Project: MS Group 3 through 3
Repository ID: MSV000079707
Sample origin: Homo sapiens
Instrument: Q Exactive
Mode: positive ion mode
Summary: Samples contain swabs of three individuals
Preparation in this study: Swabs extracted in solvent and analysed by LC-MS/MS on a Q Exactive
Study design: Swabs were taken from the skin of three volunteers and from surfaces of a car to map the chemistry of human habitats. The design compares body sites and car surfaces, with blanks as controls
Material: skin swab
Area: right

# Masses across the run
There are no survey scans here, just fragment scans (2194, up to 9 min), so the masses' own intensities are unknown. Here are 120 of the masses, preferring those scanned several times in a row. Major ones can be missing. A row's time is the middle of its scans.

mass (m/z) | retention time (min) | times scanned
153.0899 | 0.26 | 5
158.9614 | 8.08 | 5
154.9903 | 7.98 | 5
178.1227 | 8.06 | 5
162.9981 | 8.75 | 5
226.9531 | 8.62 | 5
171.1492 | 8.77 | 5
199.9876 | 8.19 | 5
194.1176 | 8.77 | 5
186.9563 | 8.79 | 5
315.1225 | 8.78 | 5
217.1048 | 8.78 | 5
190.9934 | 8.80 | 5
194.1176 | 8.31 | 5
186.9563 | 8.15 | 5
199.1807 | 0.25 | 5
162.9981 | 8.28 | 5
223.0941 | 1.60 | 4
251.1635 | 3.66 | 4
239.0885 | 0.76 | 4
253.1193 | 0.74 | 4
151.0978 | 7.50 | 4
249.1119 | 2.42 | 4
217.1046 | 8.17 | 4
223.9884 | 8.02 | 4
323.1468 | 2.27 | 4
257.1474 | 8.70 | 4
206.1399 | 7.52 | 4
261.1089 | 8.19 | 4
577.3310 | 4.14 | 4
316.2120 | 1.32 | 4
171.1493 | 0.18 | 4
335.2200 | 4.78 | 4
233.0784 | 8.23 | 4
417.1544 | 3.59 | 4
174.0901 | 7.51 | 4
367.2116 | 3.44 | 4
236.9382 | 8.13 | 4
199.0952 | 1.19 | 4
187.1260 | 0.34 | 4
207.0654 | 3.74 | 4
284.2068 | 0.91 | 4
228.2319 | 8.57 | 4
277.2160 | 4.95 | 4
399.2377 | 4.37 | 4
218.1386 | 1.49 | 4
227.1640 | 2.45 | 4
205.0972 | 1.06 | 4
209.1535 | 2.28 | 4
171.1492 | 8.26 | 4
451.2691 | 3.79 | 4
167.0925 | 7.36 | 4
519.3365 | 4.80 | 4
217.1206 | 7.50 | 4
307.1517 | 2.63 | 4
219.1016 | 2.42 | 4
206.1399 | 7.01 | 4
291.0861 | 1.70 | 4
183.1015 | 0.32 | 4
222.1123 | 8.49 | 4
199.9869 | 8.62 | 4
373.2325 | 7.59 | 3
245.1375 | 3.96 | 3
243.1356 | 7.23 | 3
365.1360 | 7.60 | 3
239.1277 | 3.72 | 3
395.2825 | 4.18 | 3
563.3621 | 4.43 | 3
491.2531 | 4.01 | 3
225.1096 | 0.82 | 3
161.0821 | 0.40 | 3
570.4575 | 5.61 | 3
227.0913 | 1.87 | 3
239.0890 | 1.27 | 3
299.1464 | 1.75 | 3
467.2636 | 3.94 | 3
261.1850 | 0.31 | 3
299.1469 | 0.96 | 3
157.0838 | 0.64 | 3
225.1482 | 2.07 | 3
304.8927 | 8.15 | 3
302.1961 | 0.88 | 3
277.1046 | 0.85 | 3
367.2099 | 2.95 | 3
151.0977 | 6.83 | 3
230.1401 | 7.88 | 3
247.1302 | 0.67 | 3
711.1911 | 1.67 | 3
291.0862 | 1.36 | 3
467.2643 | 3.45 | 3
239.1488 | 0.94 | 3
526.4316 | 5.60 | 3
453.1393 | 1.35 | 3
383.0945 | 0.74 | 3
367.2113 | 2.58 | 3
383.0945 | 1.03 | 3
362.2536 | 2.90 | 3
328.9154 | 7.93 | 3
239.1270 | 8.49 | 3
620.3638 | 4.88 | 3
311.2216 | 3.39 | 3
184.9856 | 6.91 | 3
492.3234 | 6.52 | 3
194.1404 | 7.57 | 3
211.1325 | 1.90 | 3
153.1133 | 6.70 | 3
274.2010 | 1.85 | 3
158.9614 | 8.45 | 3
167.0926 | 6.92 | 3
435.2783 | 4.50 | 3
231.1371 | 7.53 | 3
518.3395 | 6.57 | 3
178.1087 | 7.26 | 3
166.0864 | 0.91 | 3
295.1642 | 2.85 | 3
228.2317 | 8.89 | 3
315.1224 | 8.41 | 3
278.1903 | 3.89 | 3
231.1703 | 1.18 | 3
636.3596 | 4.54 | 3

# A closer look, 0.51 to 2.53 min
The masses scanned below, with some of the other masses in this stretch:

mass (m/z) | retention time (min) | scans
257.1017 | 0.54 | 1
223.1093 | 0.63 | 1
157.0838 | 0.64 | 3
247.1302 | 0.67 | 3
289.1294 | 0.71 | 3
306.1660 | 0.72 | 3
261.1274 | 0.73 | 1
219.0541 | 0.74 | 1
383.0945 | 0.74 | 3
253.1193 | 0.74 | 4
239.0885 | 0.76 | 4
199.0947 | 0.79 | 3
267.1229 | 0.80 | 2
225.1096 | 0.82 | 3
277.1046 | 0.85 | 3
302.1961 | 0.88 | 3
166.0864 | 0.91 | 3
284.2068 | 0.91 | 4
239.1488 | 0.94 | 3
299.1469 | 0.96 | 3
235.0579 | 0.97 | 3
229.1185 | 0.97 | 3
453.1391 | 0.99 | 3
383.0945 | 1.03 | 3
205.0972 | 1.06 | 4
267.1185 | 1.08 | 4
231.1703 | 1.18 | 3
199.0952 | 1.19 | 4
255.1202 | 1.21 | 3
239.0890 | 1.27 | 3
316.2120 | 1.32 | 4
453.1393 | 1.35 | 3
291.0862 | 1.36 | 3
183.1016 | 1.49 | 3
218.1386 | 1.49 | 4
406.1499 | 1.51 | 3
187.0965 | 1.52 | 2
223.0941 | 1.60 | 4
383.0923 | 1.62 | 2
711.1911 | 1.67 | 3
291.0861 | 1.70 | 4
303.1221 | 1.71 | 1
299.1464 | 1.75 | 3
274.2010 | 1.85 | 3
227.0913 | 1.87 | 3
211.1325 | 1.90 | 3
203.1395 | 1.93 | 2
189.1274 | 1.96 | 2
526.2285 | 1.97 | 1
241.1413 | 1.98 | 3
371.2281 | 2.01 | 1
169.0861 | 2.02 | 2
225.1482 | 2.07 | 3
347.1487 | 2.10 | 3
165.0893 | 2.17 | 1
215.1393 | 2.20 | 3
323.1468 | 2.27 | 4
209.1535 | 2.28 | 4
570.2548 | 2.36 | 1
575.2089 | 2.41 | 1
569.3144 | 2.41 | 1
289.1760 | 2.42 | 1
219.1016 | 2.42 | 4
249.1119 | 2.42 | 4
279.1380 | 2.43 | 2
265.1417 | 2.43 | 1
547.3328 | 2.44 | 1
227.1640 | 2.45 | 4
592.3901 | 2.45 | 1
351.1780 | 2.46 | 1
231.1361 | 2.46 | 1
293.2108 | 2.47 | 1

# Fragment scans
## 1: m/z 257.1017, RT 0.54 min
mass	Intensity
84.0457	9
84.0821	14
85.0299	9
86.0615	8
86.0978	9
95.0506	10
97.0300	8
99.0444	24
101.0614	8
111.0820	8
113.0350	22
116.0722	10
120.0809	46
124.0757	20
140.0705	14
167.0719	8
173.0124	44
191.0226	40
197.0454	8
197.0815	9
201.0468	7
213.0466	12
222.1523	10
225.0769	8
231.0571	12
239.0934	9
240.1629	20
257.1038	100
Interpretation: Precursor loses CH4O to 225.0769, C2H4O2 to 197.0815. Small ions: 140.0705 C7H10NO2+, 124.0757 C7H10NO+, 120.0809 C8H10N+, 113.0350 C4H5N2O2+, 99.0444 C5H7O2+. Often a marker: 120.0809 (phenylalanine immonium); isomers are possible. No confident formula. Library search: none.

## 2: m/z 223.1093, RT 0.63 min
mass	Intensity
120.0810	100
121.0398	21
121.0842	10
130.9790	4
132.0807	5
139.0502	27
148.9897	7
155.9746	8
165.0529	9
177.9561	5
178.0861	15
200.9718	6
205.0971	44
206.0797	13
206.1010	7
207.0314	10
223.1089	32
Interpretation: Small ions: 139.0502 C6H7N2O2+, 132.0807 C9H10N+, 120.0810 C8H10N+. Often a marker: 120.0810 (phenylalanine immonium); isomers are possible. No confident formula. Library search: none.

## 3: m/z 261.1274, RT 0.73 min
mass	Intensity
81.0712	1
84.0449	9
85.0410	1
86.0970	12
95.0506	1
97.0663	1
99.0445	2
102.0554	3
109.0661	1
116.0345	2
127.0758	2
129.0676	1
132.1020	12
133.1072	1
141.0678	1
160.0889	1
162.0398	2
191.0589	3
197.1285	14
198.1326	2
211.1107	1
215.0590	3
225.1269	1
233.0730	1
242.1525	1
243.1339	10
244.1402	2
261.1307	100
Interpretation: Small ions: 132.1020 C6H14NO2+, 127.0758 C7H11O2+, 116.0345 C4H6NO3+, 102.0554 C4H8NO2+, 99.0445 C5H7O2+, 86.0970 C5H12N+, 84.0449 C4H6NO+. Often a marker: 86.0970 (leucine or isoleucine immonium), 84.0449 (glutamate or glutamine fragment); isomers are possible. Tentative formulas, best first: C11H21N2O3S+ 0.09. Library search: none.

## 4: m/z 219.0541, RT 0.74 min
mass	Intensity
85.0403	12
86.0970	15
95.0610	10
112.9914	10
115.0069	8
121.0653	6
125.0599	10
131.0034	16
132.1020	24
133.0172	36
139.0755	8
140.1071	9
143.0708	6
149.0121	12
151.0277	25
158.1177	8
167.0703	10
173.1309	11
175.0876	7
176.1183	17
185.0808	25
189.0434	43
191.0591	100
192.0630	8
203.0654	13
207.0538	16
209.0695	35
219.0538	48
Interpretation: Precursor loses CO to 191.0591, CH2O to 189.0434. Small ions: 143.0708 C7H11O3+, 125.0599 C7H9O2+, 95.0610 C5H7N2+, 86.0970 C5H12N+, 85.0403 C3H5N2O+. Often a marker: 86.0970 (leucine or isoleucine immonium); isomers are possible. Tentative formulas, best first: C6H11N4O3S+ 0.10. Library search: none.

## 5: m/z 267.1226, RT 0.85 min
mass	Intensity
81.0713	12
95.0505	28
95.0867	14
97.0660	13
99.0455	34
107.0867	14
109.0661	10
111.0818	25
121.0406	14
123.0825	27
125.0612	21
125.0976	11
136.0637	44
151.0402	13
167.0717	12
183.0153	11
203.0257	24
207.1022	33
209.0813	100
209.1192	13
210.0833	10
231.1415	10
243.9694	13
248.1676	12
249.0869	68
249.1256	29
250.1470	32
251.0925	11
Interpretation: Precursor loses C2H4O2 to 207.1022. No confident formula. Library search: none.

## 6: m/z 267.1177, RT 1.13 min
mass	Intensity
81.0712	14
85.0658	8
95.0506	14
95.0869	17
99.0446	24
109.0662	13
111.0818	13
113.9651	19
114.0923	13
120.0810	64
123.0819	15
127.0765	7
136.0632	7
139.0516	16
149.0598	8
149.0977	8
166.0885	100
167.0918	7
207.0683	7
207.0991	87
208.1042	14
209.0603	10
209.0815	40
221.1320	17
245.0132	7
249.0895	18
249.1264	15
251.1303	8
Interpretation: Small ions: 120.0810 C8H10N+, 99.0446 C5H7O2+. Often a marker: 120.0810 (phenylalanine immonium); isomers are possible. No confident formula. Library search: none.

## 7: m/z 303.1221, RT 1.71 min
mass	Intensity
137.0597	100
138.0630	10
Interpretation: C17H19O5+; most likely C17H18O5 as [M+H]+. No structure assigned. A better scan would help confirm this. (p = 0.85).
Peaks:
  137.0597: C8H9O2+ loss of C9H10O3

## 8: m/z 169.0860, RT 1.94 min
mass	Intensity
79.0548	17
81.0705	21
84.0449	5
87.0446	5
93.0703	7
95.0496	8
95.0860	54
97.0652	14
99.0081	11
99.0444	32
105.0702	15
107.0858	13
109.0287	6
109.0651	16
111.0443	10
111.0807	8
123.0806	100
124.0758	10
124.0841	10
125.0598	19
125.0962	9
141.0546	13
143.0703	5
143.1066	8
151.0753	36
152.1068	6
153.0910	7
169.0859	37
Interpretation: The ion is C9H13O3+. (p = 1.00).
Peaks:
  79.0548: C6H7+ loss of C3H6O3
  81.0705: C6H9+ loss of C3H4O3
  87.0446: C4H7O2+ loss of C5H6O
  93.0703: C7H9+ loss of C2H4O3
  95.0496: C6H7O+ loss of C3H6O2
  95.0860: C7H11+ loss of C2H2O3
  97.0652: C6H9O+ loss of C3H4O2
  99.0081: C4H3O3+ loss of C5H10
  99.0444: C5H7O2+ loss of C4H6O
  105.0702: C8H9+ loss of CH2O2 + H2O
  107.0858: C8H11+ loss of CH2O3
  109.0287: C6H5O2+ loss of C3H8O
  109.0651: C7H9O+ loss of C2H4O2
  111.0443: C6H7O2+ loss of C3H6O
  111.0807: C7H11O+ loss of C2H2O2
  125.0598: C7H9O2+ loss of C2H4O
  141.0546: C7H9O3+ loss of C2H4
  143.0703: C7H11O3+ loss of C2H2
  151.0753: C9H11O2+ loss of H2O
  169.0859: precursor

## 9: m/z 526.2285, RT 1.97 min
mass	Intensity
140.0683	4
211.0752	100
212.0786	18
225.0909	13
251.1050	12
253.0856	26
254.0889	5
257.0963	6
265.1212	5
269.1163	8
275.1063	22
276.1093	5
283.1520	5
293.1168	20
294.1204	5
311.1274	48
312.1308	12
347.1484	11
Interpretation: C25H36NO11+; most likely C25H32O11 as [M+NH4]+. No structure assigned. (p = 0.99).
Peaks:
  211.0752: C14H11O2+
  225.0909: C15H13O2+
  253.0856: C16H13O3+
  257.0963: C19H13O+
  269.1163: C17H17O3+
  275.1063: C19H15O2+
  347.1484: C19H23O6+ loss of C6H13NO5

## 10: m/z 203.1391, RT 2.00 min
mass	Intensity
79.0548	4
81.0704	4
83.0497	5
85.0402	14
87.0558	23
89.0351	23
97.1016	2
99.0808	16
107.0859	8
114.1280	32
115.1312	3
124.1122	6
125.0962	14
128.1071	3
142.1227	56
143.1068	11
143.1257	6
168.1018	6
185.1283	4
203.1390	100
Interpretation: The ion is C9H19N2O3+. (p = 1.00).
Peaks:
  79.0548: C6H7+
  81.0704: C6H9+ loss of C3H10N2O3
  83.0497: C5H7O+ loss of C4H12N2O2
  85.0402: C3H5N2O+ loss of C6H14O2
  87.0558: C3H7N2O+ loss of C6H12O2
  89.0351: C2H5N2O2+ loss of C7H14O
  97.1016: C7H13+ loss of C2H6N2O3
  99.0808: C6H11O+ loss of C3H8N2O2
  107.0859: C8H11+
  114.1280: C7H16N+ loss of C2H3NO3
  124.1122: C8H14N+ loss of CH5NO3
  128.1071: C7H14NO+ loss of C2H5NO2
  142.1227: C8H16NO+ loss of CH3NO2
  143.1068: C8H15O2+ loss of CH4N2O
  168.1018: C9H14NO2+ loss of H2O + NH3
  185.1283: C9H17N2O2+ loss of H2O
  203.1390: precursor

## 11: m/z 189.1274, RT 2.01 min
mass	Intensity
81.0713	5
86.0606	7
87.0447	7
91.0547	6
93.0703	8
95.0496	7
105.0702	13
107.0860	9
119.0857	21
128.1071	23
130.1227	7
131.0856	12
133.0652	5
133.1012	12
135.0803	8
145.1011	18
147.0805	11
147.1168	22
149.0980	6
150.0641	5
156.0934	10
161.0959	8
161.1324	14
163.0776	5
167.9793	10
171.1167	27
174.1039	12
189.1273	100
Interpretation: The ion is C13H17O+. (p = 1.00).
Peaks:
  91.0547: C7H7+ loss of C6H10O
  93.0703: C7H9+ loss of C6H8O
  95.0496: C6H7O+ loss of C7H10
  105.0702: C8H9+ loss of C5H8O
  107.0860: C8H11+ loss of C5H6O
  119.0857: C9H11+ loss of C4H6O
  131.0856: C10H11+ loss of C3H6O
  133.0652: C9H9O+ loss of C4H8
  133.1012: C10H13+ loss of C3H4O
  145.1011: C11H13+ loss of C2H4O
  147.0805: C10H11O+ loss of C3H6
  147.1168: C11H15+ loss of C2H2O
  156.0934: C12H12+•
  161.0959: C11H13O+ loss of C2H4
  161.1324: C12H17+ loss of CO
  171.1167: C13H15+ loss of H2O
  174.1039: C12H14O+•
  189.1273: precursor

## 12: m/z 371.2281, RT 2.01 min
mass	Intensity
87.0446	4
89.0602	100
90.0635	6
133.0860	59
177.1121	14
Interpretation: Best structure, with high confidence: Octaethylene glycol, OCCOCCOCCOCCOCCOCCOCCOCCO (C16H34O9, [M+H]+). (p = 0.92).
Peaks:
  87.0446: C4H7O2+
  89.0602: C4H9O2+
  133.0860: C6H13O3+
  177.1121: C8H17O4+ loss of C8H18O5
Chance of each structure for C16H34O9 [M+H]+:
  Octaethylene glycol, OCCOCCOCCOCCOCCOCCOCCOCCO (0.92)
  something else (0.08)

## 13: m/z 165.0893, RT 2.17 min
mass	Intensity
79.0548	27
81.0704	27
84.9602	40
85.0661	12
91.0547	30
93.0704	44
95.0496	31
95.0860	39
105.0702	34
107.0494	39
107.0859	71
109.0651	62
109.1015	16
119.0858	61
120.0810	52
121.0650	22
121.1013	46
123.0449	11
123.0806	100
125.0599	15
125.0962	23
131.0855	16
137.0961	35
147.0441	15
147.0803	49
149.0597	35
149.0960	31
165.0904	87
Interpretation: Small ions: 149.0960 C10H13O+, 137.0961 C9H13O+, 131.0855 C10H11+, 125.0599 C7H9O2+, 121.0650 C8H9O+, 120.0810 C8H10N+, 119.0858 C9H11+, 109.1015 C8H13+, 109.0651 C7H9O+, 107.0494 C7H7O+, 95.0860 C7H11+, 95.0496 C6H7O+, 93.0704 C7H9+, 91.0547 C7H7+, 81.0704 C6H9+. Often a marker: 120.0810 (phenylalanine immonium), 91.0547 (benzyl or tropylium); isomers are possible. No confident formula. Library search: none.

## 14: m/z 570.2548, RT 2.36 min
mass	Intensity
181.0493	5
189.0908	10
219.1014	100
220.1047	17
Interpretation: [M+NH4]+ of C27H36O12; a weak lead is 5'-Methoxyisolariciresinol 3alpha-O-beta-glucopyranoside, COc1cc2c(cc1O)C(c1cc(OC)c(O)c(OC)c1)C(COC1OC(CO)C(O)C(O)C1O)C(CO)C2 or something close to it. (p = 0.53).
Peaks:
  181.0493: C9H9O4+
  189.0908: C12H13O2+
  219.1014: C13H15O3+
Chance of each structure for C27H36O12 [M+NH4]+:
  5'-Methoxyisolariciresinol 3alpha-O-beta-glucopyranoside, COc1cc2c(cc1O)C(c1cc(OC)c(O)c(OC)c1)C(COC1OC(CO)C(O)C(O)C1O)C(CO)C2 (0.18)
  Lyoniside, COc1cc(C2c3c(cc(OC)c(O)c3OC)CC(CO)C2COC2OCC(O)C(O)C2O)cc(OC)c1O (0.13)
  something else (0.69)

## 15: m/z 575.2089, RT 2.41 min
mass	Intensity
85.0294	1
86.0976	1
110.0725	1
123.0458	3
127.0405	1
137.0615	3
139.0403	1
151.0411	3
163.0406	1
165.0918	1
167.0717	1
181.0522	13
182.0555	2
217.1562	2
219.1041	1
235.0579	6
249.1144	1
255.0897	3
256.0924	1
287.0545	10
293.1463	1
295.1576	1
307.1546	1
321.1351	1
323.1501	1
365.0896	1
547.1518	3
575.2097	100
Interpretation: Elutes with scan 14, and together they fit one molecule, C27H36O12, as [M+NH4]+ there and [M+Na]+ here. The ion is then C27H36NaO12+.

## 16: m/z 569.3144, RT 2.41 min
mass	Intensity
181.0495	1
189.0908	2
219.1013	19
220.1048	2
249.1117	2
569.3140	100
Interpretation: Likely dodecaethylene glycol, OCCOCCOCCOCCOCCOCCOCCOCCOCCOCCOCCOCCO (C24H50O13, [M+Na]+). This ion alone may not settle the call. (p = 0.78).
Peaks:
  181.0495: C9H9O4+
  189.0908: C12H13O2+
  219.1013: C13H15O3+
  249.1117: C14H17O4+
  569.3140: precursor

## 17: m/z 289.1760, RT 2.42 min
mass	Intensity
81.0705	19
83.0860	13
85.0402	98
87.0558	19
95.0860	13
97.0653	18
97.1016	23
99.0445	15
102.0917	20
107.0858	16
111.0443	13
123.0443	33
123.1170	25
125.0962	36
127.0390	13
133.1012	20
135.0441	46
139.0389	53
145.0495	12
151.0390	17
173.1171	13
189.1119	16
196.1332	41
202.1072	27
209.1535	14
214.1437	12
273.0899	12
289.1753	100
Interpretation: Precursor loses C2H5NO2 to 214.1437. Small ions: 139.0389 C7H7O3+, 133.1012 C10H13+, 127.0390 C6H7O3+, 123.1170 C9H15+, 123.0443 C7H7O2+, 111.0443 C6H7O2+, 107.0858 C8H11+, 102.0917 C5H12NO+, 99.0445 C5H7O2+, 97.1016 C7H13+, 97.0653 C6H9O+, 95.0860 C7H11+, 87.0558 C3H7N2O+, 85.0402 C3H5N2O+, 83.0860 C6H11+, 81.0705 C6H9+. No confident formula. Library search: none.

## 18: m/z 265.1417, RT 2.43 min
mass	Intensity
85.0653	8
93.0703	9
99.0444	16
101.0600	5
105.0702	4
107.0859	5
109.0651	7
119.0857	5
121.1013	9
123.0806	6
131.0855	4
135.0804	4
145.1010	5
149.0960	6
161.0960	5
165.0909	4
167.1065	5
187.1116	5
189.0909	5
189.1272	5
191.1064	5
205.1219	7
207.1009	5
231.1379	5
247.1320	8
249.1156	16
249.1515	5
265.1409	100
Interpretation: Best ion formula, uncertain: C13H22NaO4+. This ion alone may not settle the call. (p = 0.75).
Peaks:
  85.0653: C5H9O+ loss of C8H13NaO3
  93.0703: C7H9+ loss of C6H13NaO4
  99.0444: C5H7O2+ loss of C8H15NaO2
  101.0600: C5H9O2+ loss of C8H13NaO2
  105.0702: C8H9+
  107.0859: C8H11+ loss of C5H11NaO4
  109.0651: C7H9O+ loss of C6H13NaO3
  119.0857: C9H11+
  131.0855: C10H11+
  145.1010: C11H13+
  149.0960: C10H13O+
  161.0960: C11H13O+
  165.0909: C10H13O2+
  167.1065: C10H15O2+ loss of C3H7NaO2
  187.1116: C13H15O+
  189.1272: C13H17O+
  191.1064: C12H15O2+
  205.1219: C13H17O2+
  265.1409: precursor

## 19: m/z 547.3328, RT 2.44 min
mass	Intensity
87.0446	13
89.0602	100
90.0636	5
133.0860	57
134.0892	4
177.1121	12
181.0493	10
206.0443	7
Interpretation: Comes out with scan 16, and together they fit one molecule, C24H50O13, as [M+Na]+ there and [M+H]+ here. Likely dodecaethylene glycol, OCCOCCOCCOCCOCCOCCOCCOCCOCCOCCOCCOCCO (C24H50O13, [M+H]+). (p = 0.83).
Peaks:
  87.0446: C4H7O2+
  89.0602: C4H9O2+
  133.0860: C6H13O3+
  177.1121: C8H17O4+
  181.0493: C9H9O4+
Chance of each structure for C24H50O13 [M+H]+:
  dodecaethylene glycol, OCCOCCOCCOCCOCCOCCOCCOCCOCCOCCOCCOCCO (0.83)
  something else (0.17)

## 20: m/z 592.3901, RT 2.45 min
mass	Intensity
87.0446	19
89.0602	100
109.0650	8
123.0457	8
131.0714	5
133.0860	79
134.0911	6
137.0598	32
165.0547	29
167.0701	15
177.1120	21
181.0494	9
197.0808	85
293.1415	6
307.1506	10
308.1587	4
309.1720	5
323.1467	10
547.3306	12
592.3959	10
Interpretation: Best ion formula, uncertain: C26H58NO13+. (p = 0.67).
Peaks:
  87.0446: C4H7O2+
  89.0602: C4H9O2+
  109.0650: C7H9O+
  133.0860: C6H13O3+
  137.0598: C8H9O2+
  165.0547: C9H9O3+
  167.0701: C9H11O3+
  177.1120: C8H17O4+
  181.0494: C9H9O4+
  197.0808: C10H13O4+
  547.3306: C24H51O13+ loss of C2H7N
  592.3959: precursor
Chance of each structure for C26H54O13 [M+NH4]+:
  CCOCCOCCOCCOCCOCCOCCOCCOCCOCCOCCOCCOCCO (0.08)
  OCCOCCOCCOCCOCCOCCCCOCCOCCOCCOCCOCCOCCO (0.07)
  something else (0.85)

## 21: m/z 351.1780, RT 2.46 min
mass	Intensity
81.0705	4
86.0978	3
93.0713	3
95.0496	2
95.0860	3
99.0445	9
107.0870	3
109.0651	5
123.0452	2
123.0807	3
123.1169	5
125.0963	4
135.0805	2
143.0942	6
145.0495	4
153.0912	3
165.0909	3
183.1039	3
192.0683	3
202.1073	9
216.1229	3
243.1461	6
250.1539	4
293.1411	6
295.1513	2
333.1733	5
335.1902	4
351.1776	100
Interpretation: Small ions: 123.1169 C9H15+, 109.0651 C7H9O+, 99.0445 C5H7O2+, 95.0860 C7H11+, 95.0496 C6H7O+, 81.0705 C6H9+. No confident formula. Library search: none.

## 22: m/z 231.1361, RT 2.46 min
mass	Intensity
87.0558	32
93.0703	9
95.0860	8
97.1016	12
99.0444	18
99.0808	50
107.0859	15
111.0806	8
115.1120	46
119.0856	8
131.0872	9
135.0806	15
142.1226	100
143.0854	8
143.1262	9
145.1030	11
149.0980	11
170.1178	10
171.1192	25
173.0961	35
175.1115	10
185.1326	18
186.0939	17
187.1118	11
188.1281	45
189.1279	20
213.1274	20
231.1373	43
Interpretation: The ion is C13H20NaO2+. This ion alone may not settle the call.

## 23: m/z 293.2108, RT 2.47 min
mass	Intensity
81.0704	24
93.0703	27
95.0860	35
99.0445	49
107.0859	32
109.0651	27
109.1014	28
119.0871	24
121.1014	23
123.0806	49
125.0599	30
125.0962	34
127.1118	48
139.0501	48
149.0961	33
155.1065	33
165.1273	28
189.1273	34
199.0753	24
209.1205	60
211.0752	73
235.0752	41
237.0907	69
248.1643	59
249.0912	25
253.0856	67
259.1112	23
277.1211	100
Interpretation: The ion is C18H29O3+. (p = 0.98).
Peaks:
  81.0704: C6H9+
  93.0703: C7H9+
  95.0860: C7H11+ loss of C11H18O3
  99.0445: C5H7O2+ loss of C13H22O
  107.0859: C8H11+ loss of C10H18O3
  109.0651: C7H9O+ loss of C11H20O2
  109.1014: C8H13+ loss of C10H16O3
  125.0599: C7H9O2+ loss of C11H20O
  127.1118: C8H15O+ loss of C10H14O2
  149.0961: C10H13O+ loss of C8H16O2
  155.1065: C9H15O2+ loss of C9H14O
  165.1273: C11H17O+ loss of C7H12O2
  189.1273: C13H17O+ loss of C5H12O2

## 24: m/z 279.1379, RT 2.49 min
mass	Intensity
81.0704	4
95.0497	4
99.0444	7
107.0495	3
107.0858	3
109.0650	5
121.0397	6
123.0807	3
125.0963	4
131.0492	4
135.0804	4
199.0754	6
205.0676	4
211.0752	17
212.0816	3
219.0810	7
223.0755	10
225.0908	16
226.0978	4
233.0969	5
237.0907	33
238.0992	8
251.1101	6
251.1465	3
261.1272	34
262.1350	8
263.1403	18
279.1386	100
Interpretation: C19H19O2+; most likely C19H18O2 as [M+H]+. No structure assigned. (p = 0.88).
Peaks:
  81.0704: C6H9+ loss of C13H10O2
  95.0497: C6H7O+ loss of C13H12O
  99.0444: C5H7O2+ loss of C14H12
  107.0495: C7H7O+ loss of C12H12O
  107.0858: C8H11+ loss of C11H8O2
  109.0650: C7H9O+ loss of C12H10O
  131.0492: C9H7O+ loss of C10H12O
  199.0754: C13H11O2+ loss of C6H8
  211.0752: C14H11O2+ loss of C5H8
  219.0810: C16H11O+ loss of C3H8O
  223.0755: C15H11O2+ loss of C4H8
  225.0908: C15H13O2+ loss of C4H6
  233.0969: C17H13O+ loss of C2H6O
  237.0907: C16H13O2+ loss of C3H6
  238.0992: C16H14O2+•
  261.1272: C19H17O+ loss of H2O
  262.1350: C19H18O+•
  279.1386: precursor
Chance of each structure for C19H18O2 [M+H]+:
  Oc1ccc2cc1-c1cc(ccc1O)CCC=CC=CC2 (0.25)
  something else (0.75)

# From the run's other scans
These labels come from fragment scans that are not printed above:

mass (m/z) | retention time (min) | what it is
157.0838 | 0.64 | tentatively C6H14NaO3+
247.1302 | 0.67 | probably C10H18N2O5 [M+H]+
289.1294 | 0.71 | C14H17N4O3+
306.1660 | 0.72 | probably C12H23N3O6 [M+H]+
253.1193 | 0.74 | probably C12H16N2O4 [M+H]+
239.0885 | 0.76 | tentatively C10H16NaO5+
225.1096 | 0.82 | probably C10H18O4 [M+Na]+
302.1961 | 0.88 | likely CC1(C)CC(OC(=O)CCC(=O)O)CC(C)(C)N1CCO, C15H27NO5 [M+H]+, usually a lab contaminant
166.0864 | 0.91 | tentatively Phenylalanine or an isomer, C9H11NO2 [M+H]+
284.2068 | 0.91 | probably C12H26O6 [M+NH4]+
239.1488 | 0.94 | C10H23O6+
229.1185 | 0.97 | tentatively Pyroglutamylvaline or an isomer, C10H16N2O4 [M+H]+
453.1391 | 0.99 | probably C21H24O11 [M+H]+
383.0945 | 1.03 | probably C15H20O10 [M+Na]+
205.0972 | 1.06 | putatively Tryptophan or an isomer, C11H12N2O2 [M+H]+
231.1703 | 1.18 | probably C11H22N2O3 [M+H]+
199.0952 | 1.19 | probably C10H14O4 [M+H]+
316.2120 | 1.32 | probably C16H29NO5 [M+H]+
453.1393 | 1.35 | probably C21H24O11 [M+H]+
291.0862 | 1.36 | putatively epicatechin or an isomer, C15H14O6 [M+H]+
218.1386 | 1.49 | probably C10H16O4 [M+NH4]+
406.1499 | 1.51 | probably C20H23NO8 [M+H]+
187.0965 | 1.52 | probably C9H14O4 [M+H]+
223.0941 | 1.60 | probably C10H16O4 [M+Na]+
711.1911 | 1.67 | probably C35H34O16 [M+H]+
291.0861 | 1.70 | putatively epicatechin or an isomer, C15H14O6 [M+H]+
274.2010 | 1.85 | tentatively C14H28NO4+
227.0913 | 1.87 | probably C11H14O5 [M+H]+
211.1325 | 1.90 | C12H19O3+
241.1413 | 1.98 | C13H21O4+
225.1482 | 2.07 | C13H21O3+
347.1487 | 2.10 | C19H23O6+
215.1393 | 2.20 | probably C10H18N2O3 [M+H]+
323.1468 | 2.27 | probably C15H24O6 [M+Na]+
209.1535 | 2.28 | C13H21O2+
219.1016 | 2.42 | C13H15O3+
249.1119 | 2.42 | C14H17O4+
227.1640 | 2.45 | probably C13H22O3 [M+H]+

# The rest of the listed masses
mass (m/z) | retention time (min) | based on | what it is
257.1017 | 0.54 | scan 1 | unlabelled
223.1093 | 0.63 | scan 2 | unlabelled
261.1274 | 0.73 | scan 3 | unlabelled
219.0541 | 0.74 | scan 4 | unlabelled
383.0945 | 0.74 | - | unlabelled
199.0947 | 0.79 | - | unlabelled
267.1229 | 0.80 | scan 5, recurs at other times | unlabelled (perhaps background, or a peak's tail)
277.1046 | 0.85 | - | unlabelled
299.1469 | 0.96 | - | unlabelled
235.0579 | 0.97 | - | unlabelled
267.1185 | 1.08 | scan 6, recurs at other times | unlabelled (perhaps background, or a peak's tail)
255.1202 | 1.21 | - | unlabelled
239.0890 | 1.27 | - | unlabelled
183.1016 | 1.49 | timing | probably [M+H-H2O]+ of the molecule that gives 218.1386 (C10H16O4)
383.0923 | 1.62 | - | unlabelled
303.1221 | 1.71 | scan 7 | probably C17H18O5 [M+H]+
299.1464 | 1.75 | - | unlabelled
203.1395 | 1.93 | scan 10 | C9H19N2O3+
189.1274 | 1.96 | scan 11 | C13H17O+
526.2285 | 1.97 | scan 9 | probably C25H32O11 [M+NH4]+
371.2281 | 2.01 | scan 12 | Octaethylene glycol, C16H34O9 [M+H]+, usually a lab contaminant
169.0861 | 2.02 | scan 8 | C9H13O3+
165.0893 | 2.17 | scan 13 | unlabelled
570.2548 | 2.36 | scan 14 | tentatively 5'-Methoxyisolariciresinol 3alpha-O-beta-glucopyranoside or an isomer, C27H36O12 [M+NH4]+
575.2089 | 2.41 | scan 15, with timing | probably [M+Na]+ of the molecule that gives 570.2548 (C27H36O12)
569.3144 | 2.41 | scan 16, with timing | probably [M+Na]+ of the molecule that gives 547.3328 (likely dodecaethylene glycol), usually a lab contaminant
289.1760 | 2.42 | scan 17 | unlabelled
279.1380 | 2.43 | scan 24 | probably C19H18O2 [M+H]+
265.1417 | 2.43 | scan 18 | tentatively C13H22NaO4+
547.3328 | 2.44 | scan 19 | likely dodecaethylene glycol, C24H50O13 [M+H]+, usually a lab contaminant
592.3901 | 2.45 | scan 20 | tentatively C26H58NO13+
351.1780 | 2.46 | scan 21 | unlabelled
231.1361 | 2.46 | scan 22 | probably C13H20NaO2+
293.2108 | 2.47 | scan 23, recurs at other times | C18H29O3+ (perhaps background, or a peak's tail)

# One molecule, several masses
- At 1.49 min, 2 masses probably come from one molecule, C10H16O4: 218.1386 [M+NH4]+ and 183.1016 [M+H-H2O]+.
- At 2.36 min, 2 masses probably come from one molecule, tentatively 5'-Methoxyisolariciresinol 3alpha-O-beta-glucopyranoside or an isomer (C27H36O12): 570.2548 [M+NH4]+ and 575.2089 [M+Na]+.
- At 2.44 min, 2 masses probably come from one molecule, likely dodecaethylene glycol (C24H50O13), usually a lab contaminant: 547.3328 [M+H]+ and 569.3144 [M+Na]+.